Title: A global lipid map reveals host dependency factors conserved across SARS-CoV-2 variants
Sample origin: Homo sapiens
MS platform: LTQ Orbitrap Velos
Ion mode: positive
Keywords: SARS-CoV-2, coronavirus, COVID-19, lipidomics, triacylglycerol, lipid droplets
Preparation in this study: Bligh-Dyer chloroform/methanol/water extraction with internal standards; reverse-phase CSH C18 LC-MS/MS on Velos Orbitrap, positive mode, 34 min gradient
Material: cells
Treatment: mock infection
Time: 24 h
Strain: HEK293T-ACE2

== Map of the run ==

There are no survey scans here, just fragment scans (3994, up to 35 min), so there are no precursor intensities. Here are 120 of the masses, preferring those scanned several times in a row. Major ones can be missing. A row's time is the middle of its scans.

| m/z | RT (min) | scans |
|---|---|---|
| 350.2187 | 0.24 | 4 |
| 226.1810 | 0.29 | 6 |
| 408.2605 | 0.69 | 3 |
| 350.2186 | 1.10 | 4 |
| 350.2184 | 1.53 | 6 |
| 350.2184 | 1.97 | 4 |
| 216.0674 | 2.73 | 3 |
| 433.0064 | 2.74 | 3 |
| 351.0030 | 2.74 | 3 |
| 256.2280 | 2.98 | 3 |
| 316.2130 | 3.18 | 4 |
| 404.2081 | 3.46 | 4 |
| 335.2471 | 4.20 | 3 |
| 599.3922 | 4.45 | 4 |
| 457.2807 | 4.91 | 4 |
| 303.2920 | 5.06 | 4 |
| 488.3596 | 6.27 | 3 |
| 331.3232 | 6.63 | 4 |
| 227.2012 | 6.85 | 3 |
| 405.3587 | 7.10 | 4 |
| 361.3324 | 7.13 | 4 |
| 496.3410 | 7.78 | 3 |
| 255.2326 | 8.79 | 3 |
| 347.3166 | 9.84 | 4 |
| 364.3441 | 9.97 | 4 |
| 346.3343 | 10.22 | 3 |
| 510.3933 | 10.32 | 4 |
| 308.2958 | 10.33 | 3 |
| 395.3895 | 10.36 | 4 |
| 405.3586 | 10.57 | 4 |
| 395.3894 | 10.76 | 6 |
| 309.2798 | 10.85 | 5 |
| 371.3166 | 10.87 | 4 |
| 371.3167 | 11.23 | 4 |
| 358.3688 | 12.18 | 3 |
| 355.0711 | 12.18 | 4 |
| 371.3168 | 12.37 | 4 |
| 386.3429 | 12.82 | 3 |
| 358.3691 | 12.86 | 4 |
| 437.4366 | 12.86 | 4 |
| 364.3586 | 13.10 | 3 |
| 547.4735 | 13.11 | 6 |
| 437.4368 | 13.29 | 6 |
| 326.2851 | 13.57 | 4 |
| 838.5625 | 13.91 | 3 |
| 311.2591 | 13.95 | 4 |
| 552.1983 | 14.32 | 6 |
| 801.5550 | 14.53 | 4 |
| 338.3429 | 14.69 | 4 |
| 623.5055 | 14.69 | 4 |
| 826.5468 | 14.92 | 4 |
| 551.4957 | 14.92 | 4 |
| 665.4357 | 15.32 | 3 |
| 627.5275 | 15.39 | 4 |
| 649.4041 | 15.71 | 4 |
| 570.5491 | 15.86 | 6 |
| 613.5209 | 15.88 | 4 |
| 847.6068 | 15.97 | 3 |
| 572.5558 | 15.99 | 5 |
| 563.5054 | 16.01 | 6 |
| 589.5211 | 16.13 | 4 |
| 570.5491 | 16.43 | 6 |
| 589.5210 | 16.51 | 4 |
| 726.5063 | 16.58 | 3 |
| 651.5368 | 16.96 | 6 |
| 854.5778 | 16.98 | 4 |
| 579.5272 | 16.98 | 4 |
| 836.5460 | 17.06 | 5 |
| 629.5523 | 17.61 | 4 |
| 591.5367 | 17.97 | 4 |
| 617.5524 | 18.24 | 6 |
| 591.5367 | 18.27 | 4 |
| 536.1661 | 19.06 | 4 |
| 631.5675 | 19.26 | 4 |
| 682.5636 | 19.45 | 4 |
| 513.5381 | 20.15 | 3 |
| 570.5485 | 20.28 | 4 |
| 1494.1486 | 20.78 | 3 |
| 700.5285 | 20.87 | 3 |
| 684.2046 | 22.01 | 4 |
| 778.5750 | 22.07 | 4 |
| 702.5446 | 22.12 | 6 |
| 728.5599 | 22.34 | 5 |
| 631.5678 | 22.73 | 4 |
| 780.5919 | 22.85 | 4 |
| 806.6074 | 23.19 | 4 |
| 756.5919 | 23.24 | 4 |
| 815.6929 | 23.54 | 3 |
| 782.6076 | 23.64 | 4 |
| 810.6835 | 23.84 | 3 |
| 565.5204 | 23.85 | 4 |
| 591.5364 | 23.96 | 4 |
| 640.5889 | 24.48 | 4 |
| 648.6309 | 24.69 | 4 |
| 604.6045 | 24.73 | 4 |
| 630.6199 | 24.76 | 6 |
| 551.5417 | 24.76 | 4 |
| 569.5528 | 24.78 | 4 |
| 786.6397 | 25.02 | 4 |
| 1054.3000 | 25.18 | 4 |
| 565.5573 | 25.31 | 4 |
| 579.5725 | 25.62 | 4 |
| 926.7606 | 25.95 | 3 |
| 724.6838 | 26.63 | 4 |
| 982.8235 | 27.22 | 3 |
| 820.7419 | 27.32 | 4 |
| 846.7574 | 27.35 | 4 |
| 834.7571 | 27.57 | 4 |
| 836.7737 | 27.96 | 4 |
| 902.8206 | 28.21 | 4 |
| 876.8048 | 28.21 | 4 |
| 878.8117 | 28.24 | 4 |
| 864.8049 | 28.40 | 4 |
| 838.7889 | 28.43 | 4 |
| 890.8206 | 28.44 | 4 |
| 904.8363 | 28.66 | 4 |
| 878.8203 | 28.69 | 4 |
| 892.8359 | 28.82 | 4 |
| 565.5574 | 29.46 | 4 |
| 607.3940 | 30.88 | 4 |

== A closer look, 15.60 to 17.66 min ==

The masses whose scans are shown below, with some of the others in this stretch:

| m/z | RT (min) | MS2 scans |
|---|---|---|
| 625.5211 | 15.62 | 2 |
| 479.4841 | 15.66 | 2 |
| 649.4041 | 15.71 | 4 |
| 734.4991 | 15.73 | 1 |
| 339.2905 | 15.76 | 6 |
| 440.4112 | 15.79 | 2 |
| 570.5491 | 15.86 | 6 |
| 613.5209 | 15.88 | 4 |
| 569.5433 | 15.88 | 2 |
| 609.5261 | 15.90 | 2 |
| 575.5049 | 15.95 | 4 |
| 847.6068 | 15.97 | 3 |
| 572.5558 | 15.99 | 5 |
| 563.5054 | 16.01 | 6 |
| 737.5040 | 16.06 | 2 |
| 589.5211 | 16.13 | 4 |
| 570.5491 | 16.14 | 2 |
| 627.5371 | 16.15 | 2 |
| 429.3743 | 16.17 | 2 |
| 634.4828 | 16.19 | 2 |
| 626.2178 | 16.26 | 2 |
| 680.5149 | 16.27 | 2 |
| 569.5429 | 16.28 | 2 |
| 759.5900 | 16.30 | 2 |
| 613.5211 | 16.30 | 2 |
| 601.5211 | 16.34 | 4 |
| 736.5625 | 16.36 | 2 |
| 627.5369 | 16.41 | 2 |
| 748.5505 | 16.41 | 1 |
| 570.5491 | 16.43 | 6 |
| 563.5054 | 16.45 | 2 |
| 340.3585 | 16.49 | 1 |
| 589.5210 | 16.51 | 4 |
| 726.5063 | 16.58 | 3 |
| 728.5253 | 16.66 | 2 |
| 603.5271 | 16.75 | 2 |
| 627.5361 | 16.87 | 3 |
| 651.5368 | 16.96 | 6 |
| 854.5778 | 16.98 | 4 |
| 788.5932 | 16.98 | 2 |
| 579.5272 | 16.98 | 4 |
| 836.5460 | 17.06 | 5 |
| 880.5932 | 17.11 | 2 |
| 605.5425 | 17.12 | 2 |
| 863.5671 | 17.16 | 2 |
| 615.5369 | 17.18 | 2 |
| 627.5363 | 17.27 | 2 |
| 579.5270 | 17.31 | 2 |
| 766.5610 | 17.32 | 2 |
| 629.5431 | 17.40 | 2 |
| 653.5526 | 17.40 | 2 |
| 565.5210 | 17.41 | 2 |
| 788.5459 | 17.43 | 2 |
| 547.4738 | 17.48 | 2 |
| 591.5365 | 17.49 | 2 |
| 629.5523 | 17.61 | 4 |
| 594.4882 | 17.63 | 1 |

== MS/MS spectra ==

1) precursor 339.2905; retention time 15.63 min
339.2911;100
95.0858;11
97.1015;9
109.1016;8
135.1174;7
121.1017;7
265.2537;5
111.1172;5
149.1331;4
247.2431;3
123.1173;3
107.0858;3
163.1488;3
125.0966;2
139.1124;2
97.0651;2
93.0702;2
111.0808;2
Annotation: Composition C21H39O3+; not identified further. (p = 1.00).
Annotated peaks:
93.0702 = C7H9+
95.0858 = C7H11+
97.0651 = C6H9O+
97.1015 = C7H13+
107.0858 = C8H11+
109.1016 = C8H13+
111.0808 = C7H11O+
111.1172 = C8H15+
121.1017 = C9H13+
123.1173 = C9H15+
125.0966 = C8H13O+
135.1174 = C10H15+
139.1124 = C9H15O+
149.1331 = C11H17+
163.1488 = C12H19+
247.2431 = C18H31+ loss of C3H8O3
265.2537 = C18H33O+ loss of C3H6O2
339.2911 = C21H39O3+ precursor

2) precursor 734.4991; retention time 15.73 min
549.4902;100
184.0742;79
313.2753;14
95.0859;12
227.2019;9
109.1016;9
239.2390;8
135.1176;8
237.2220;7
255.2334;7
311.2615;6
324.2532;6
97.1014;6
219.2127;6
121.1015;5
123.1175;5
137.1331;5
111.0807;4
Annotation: [M+H]+ of PS 32:1, C38H72NO10P (rule-based lipid annotation).
Annotated peaks:
95.0859 = C7H11+
97.1014 = C7H13+
109.1016 = C8H13+
111.0807 = C7H11O+
121.1015 = C9H13+
123.1175 = C9H15+
135.1176 = C10H15+
137.1331 = C10H17+
219.2127 = C16H27+
227.2019 = C14H27O2+
237.2220 = C16H29O+
239.2390 = C16H31O+
255.2334 = C16H31O2+
313.2753 = C19H37O3+
549.4902 = C35H65O4+

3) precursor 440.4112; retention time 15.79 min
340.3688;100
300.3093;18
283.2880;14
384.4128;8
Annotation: Composition C27H54NO3+; not identified further. A better scan would help confirm this.

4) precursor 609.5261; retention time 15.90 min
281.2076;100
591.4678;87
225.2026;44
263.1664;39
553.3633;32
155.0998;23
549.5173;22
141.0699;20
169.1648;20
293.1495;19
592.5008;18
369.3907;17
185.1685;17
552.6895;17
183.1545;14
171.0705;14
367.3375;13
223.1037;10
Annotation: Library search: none. Formula: undetermined. Mass differences fit NH3 to 592.5008. Low-mass fragments fit 141.0699 C11H9+.

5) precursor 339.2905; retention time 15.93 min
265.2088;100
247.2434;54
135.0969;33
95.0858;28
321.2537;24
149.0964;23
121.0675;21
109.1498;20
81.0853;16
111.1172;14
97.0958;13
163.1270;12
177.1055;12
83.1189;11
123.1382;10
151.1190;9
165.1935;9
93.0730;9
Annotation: Ion formula probably C21H39O3+. Possibly formed in the source. Some main peaks are unassigned, so the spectrum may be mixed.

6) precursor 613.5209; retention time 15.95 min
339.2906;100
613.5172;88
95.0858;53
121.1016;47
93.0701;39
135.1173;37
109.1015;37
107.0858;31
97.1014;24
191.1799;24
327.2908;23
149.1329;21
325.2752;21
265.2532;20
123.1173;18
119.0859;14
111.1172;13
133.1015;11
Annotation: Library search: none. Ranked ion formulas (unconfirmed): C40H69O4+ 0.88. The first would be C40H68O4 as [M+H]+. If C40H69O4+: assigned ions: 339.2906 C21H39O3+, 327.2908 C20H39O3+, 325.2752 C20H37O3+, 265.2532 C18H33O+, 191.1799 C14H23+, 149.1329 C11H17+, 135.1173 C10H15+, 133.1015 C10H13+, 123.1173 C9H15+, 121.1016 C9H13+, 119.0859 C9H11+, 111.1172 C8H15+, 109.1015 C8H13+, 107.0858 C8H11+, 97.1014 C7H13+, 95.0858 C7H11+, 93.0701 C7H9+.

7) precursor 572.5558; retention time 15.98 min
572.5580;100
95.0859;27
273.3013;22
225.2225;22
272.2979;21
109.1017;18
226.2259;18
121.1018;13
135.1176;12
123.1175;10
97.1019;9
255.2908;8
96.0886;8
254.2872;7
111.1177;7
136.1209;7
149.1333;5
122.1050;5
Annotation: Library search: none. Formula: undetermined. Low-mass fragments fit 149.1333 C11H17+, 135.1176 C10H15+, 123.1175 C9H15+, 121.1018 C9H13+, 111.1177 C8H15+, 109.1017 C8H13+, 97.1019 C7H13+, 95.0859 C7H11+.

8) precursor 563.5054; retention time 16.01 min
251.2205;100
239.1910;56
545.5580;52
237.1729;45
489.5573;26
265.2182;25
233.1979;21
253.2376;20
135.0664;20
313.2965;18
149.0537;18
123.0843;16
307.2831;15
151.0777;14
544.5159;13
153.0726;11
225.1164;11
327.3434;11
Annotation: Composition C36H67O4+; not identified further. A better scan would help confirm this. Some main peaks are unassigned, so the spectrum may be mixed.

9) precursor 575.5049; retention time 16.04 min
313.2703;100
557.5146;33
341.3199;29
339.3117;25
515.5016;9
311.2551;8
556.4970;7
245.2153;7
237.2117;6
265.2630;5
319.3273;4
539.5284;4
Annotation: Ion formula probably C37H67O4+. A better scan would help confirm this. Some main peaks are unassigned, so the spectrum may be mixed.

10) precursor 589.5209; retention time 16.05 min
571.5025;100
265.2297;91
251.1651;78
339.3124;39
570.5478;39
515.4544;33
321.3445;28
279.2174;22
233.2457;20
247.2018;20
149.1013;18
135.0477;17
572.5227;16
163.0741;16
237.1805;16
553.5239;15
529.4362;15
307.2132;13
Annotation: Ion formula probably C38H69O4+. Some main peaks are unassigned, so the spectrum may be mixed.

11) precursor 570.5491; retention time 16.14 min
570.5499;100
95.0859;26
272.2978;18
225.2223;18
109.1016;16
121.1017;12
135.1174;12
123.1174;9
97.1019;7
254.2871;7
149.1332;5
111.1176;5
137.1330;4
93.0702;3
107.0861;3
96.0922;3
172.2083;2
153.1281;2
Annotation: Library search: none. Formula: undetermined. Low-mass fragments fit 153.1281 C10H17O+, 149.1332 C11H17+, 137.1330 C10H17+, 135.1174 C10H15+, 123.1174 C9H15+, 121.1017 C9H13+, 111.1176 C8H15+, 109.1016 C8H13+, 107.0861 C8H11+, 97.1019 C7H13+, 95.0859 C7H11+, 93.0702 C7H9+.

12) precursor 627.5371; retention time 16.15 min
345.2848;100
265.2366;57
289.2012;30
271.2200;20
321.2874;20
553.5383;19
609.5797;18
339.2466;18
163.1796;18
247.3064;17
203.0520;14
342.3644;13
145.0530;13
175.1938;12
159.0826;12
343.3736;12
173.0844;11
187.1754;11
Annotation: Ion formula probably C41H71O4+. Some main peaks are unassigned, so the spectrum may be mixed.

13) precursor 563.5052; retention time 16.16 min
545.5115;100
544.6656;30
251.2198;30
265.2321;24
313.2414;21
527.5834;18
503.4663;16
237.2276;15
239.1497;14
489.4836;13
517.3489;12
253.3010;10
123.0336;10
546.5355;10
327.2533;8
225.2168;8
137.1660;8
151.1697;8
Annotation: Composition C36H67O4+; not identified further. A better scan would help confirm this. Some main peaks are unassigned, so the spectrum may be mixed.

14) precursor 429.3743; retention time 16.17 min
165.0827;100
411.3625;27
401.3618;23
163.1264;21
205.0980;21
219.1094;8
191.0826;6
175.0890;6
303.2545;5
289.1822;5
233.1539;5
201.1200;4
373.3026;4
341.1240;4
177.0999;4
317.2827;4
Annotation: Ion formula probably C29H49O2+. Some main peaks are unassigned, so the spectrum may be mixed.

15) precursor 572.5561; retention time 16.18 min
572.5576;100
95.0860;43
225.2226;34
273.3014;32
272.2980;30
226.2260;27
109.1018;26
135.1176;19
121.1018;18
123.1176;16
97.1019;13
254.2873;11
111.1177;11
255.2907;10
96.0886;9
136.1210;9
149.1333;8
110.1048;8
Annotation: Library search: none. Formula: undetermined. Low-mass fragments fit 149.1333 C11H17+, 135.1176 C10H15+, 123.1176 C9H15+, 121.1018 C9H13+, 111.1177 C8H15+, 109.1018 C8H13+, 97.1019 C7H13+, 95.0860 C7H11+.

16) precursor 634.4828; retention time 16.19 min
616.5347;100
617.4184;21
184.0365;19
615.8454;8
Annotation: Ion formula probably C34H69NO7P+. Some main peaks are unassigned, so the spectrum may be mixed.

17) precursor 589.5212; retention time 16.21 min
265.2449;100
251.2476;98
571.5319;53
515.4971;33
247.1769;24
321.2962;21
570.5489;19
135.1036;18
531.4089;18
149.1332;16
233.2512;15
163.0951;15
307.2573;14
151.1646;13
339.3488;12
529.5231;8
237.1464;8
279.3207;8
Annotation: Ion formula probably C38H69O4+. A better scan would help confirm this. Some main peaks are unassigned, so the spectrum may be mixed.

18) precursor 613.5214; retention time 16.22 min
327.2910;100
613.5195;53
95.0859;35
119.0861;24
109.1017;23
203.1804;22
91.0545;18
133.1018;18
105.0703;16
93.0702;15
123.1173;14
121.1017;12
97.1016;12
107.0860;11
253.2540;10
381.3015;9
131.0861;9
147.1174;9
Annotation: Ion formula probably C40H69O4+.
Annotated peaks:
91.0545 = C7H7+
93.0702 = C7H9+
95.0859 = C7H11+
97.1016 = C7H13+
105.0703 = C8H9+
107.0860 = C8H11+
109.1017 = C8H13+
119.0861 = C9H11+
121.1017 = C9H13+
123.1173 = C9H15+
131.0861 = C10H11+
133.1018 = C10H13+
147.1174 = C11H15+
203.1804 = C15H23+
253.2540 = C17H33O+
327.2910 = C20H39O3+
381.3015 = C23H41O4+
613.5195 = C40H69O4+ precursor

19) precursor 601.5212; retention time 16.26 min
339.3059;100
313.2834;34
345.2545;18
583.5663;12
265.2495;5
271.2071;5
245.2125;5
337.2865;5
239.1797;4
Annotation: Ion formula probably C39H69O4+. A better scan would help confirm this. (p = 0.72).
Annotated peaks:
239.1797 = C18H23+
245.2125 = C14H29O3+
271.2071 = C19H27O+
339.3059 = C25H39+

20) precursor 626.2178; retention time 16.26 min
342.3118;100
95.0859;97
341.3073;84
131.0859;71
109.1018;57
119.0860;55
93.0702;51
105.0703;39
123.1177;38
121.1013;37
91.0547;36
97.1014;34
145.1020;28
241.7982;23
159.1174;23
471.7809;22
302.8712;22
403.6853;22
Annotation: Reads as siloxane background ion. A better scan would help confirm this. (p = 0.93)

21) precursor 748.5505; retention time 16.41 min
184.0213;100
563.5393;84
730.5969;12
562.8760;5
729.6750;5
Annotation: Ion formula probably C40H79NO9P+.

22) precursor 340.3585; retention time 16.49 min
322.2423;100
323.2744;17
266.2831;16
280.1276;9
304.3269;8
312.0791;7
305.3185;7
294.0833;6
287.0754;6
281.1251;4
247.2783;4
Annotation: Ion formula probably C22H46NO+. This ion alone may not settle the call. Some main peaks are unassigned, so the spectrum may be mixed.

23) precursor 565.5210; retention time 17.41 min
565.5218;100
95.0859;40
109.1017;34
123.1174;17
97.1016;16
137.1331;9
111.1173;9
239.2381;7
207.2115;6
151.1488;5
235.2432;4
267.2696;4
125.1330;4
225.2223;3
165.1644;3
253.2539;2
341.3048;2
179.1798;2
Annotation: Ion formula probably C36H69O4+.
Annotated peaks:
95.0859 = C7H11+
97.1016 = C7H13+
109.1017 = C8H13+
111.1173 = C8H15+
123.1174 = C9H15+
125.1330 = C9H17+
137.1331 = C10H17+
151.1488 = C11H19+
165.1644 = C12H21+
179.1798 = C13H23+
207.2115 = C15H27+
225.2223 = C15H29O+
235.2432 = C17H31+
239.2381 = C16H31O+
253.2539 = C17H33O+
267.2696 = C18H35O+
565.5218 = C36H69O4+ precursor

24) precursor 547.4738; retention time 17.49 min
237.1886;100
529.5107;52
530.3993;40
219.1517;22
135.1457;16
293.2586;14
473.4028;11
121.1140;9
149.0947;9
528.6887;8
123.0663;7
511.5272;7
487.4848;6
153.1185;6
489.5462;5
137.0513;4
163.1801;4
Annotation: Composition C35H63O4+; not identified further. A better scan would help confirm this. Some main peaks are unassigned, so the spectrum may be mixed.

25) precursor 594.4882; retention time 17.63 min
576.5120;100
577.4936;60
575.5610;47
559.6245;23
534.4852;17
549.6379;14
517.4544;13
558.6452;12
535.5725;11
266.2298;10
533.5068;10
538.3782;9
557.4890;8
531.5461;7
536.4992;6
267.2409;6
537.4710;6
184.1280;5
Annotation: Composition C32H69NO6P+; not identified further. A better scan would help confirm this. Some main peaks are unassigned, so the spectrum may be mixed.

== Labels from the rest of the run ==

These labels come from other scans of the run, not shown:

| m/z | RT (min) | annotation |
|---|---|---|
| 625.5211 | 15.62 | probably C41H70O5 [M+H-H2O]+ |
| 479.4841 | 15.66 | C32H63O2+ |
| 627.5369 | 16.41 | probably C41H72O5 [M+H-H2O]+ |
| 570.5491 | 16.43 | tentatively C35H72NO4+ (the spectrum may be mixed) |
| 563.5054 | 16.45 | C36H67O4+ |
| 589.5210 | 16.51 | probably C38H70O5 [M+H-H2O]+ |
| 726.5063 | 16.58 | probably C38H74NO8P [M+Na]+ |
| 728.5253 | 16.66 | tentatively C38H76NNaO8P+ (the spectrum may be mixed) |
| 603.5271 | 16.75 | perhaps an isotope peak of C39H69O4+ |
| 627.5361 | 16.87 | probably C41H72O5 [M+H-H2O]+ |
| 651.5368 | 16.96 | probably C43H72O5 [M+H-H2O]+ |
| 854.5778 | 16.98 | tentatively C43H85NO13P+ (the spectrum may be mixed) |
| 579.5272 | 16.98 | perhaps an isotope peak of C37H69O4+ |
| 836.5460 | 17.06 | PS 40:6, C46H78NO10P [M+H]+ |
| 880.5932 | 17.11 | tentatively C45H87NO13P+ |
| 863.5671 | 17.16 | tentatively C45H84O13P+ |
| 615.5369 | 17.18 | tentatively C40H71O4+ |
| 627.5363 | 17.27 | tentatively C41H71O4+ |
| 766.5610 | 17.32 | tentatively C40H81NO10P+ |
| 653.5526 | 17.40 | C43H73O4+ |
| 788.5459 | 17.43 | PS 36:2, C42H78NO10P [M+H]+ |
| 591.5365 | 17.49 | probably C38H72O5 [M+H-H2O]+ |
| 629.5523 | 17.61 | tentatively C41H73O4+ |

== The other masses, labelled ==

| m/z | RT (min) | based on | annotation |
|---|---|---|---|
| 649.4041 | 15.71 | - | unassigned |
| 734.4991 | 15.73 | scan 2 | PS 32:1, C38H72NO10P [M+H]+ |
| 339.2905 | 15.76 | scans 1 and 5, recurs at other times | C21H39O3+ (perhaps background, or a peak's tail) |
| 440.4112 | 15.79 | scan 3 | probably C27H54NO3+ |
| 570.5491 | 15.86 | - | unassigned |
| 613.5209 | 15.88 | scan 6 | unassigned |
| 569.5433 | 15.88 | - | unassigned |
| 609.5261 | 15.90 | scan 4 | unassigned |
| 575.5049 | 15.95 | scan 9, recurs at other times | tentatively C37H67O4+ (the spectrum may be mixed) (perhaps background, or a peak's tail) |
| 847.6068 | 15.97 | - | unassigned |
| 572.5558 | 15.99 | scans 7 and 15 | unassigned |
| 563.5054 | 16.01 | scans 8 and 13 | probably C36H67O4+ (the spectrum may be mixed) |
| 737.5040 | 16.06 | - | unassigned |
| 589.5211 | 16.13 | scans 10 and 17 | tentatively C38H69O4+ (the spectrum may be mixed) |
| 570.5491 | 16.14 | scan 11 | unassigned |
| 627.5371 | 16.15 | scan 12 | tentatively C41H71O4+ (the spectrum may be mixed) |
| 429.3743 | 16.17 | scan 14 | tentatively C29H49O2+ (the spectrum may be mixed) |
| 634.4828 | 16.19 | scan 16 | tentatively C34H69NO7P+ (the spectrum may be mixed) |
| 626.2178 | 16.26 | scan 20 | probably a siloxane background ion |
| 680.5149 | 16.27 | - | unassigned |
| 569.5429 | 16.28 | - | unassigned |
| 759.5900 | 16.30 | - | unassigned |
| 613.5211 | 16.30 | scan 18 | tentatively C40H69O4+ |
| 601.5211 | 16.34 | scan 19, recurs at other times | tentatively C39H69O4+ (perhaps background, or a peak's tail) |
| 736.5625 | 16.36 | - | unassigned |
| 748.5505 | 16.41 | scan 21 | tentatively C40H79NO9P+ |
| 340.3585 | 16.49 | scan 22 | tentatively C22H46NO+ (the spectrum may be mixed) |
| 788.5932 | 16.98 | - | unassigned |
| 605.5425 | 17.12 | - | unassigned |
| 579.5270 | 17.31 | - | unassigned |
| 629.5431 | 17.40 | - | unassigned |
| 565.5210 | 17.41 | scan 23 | tentatively C36H69O4+ |
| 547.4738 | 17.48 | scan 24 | probably C35H63O4+ (the spectrum may be mixed) |
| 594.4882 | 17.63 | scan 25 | probably C32H69NO6P+ (the spectrum may be mixed) |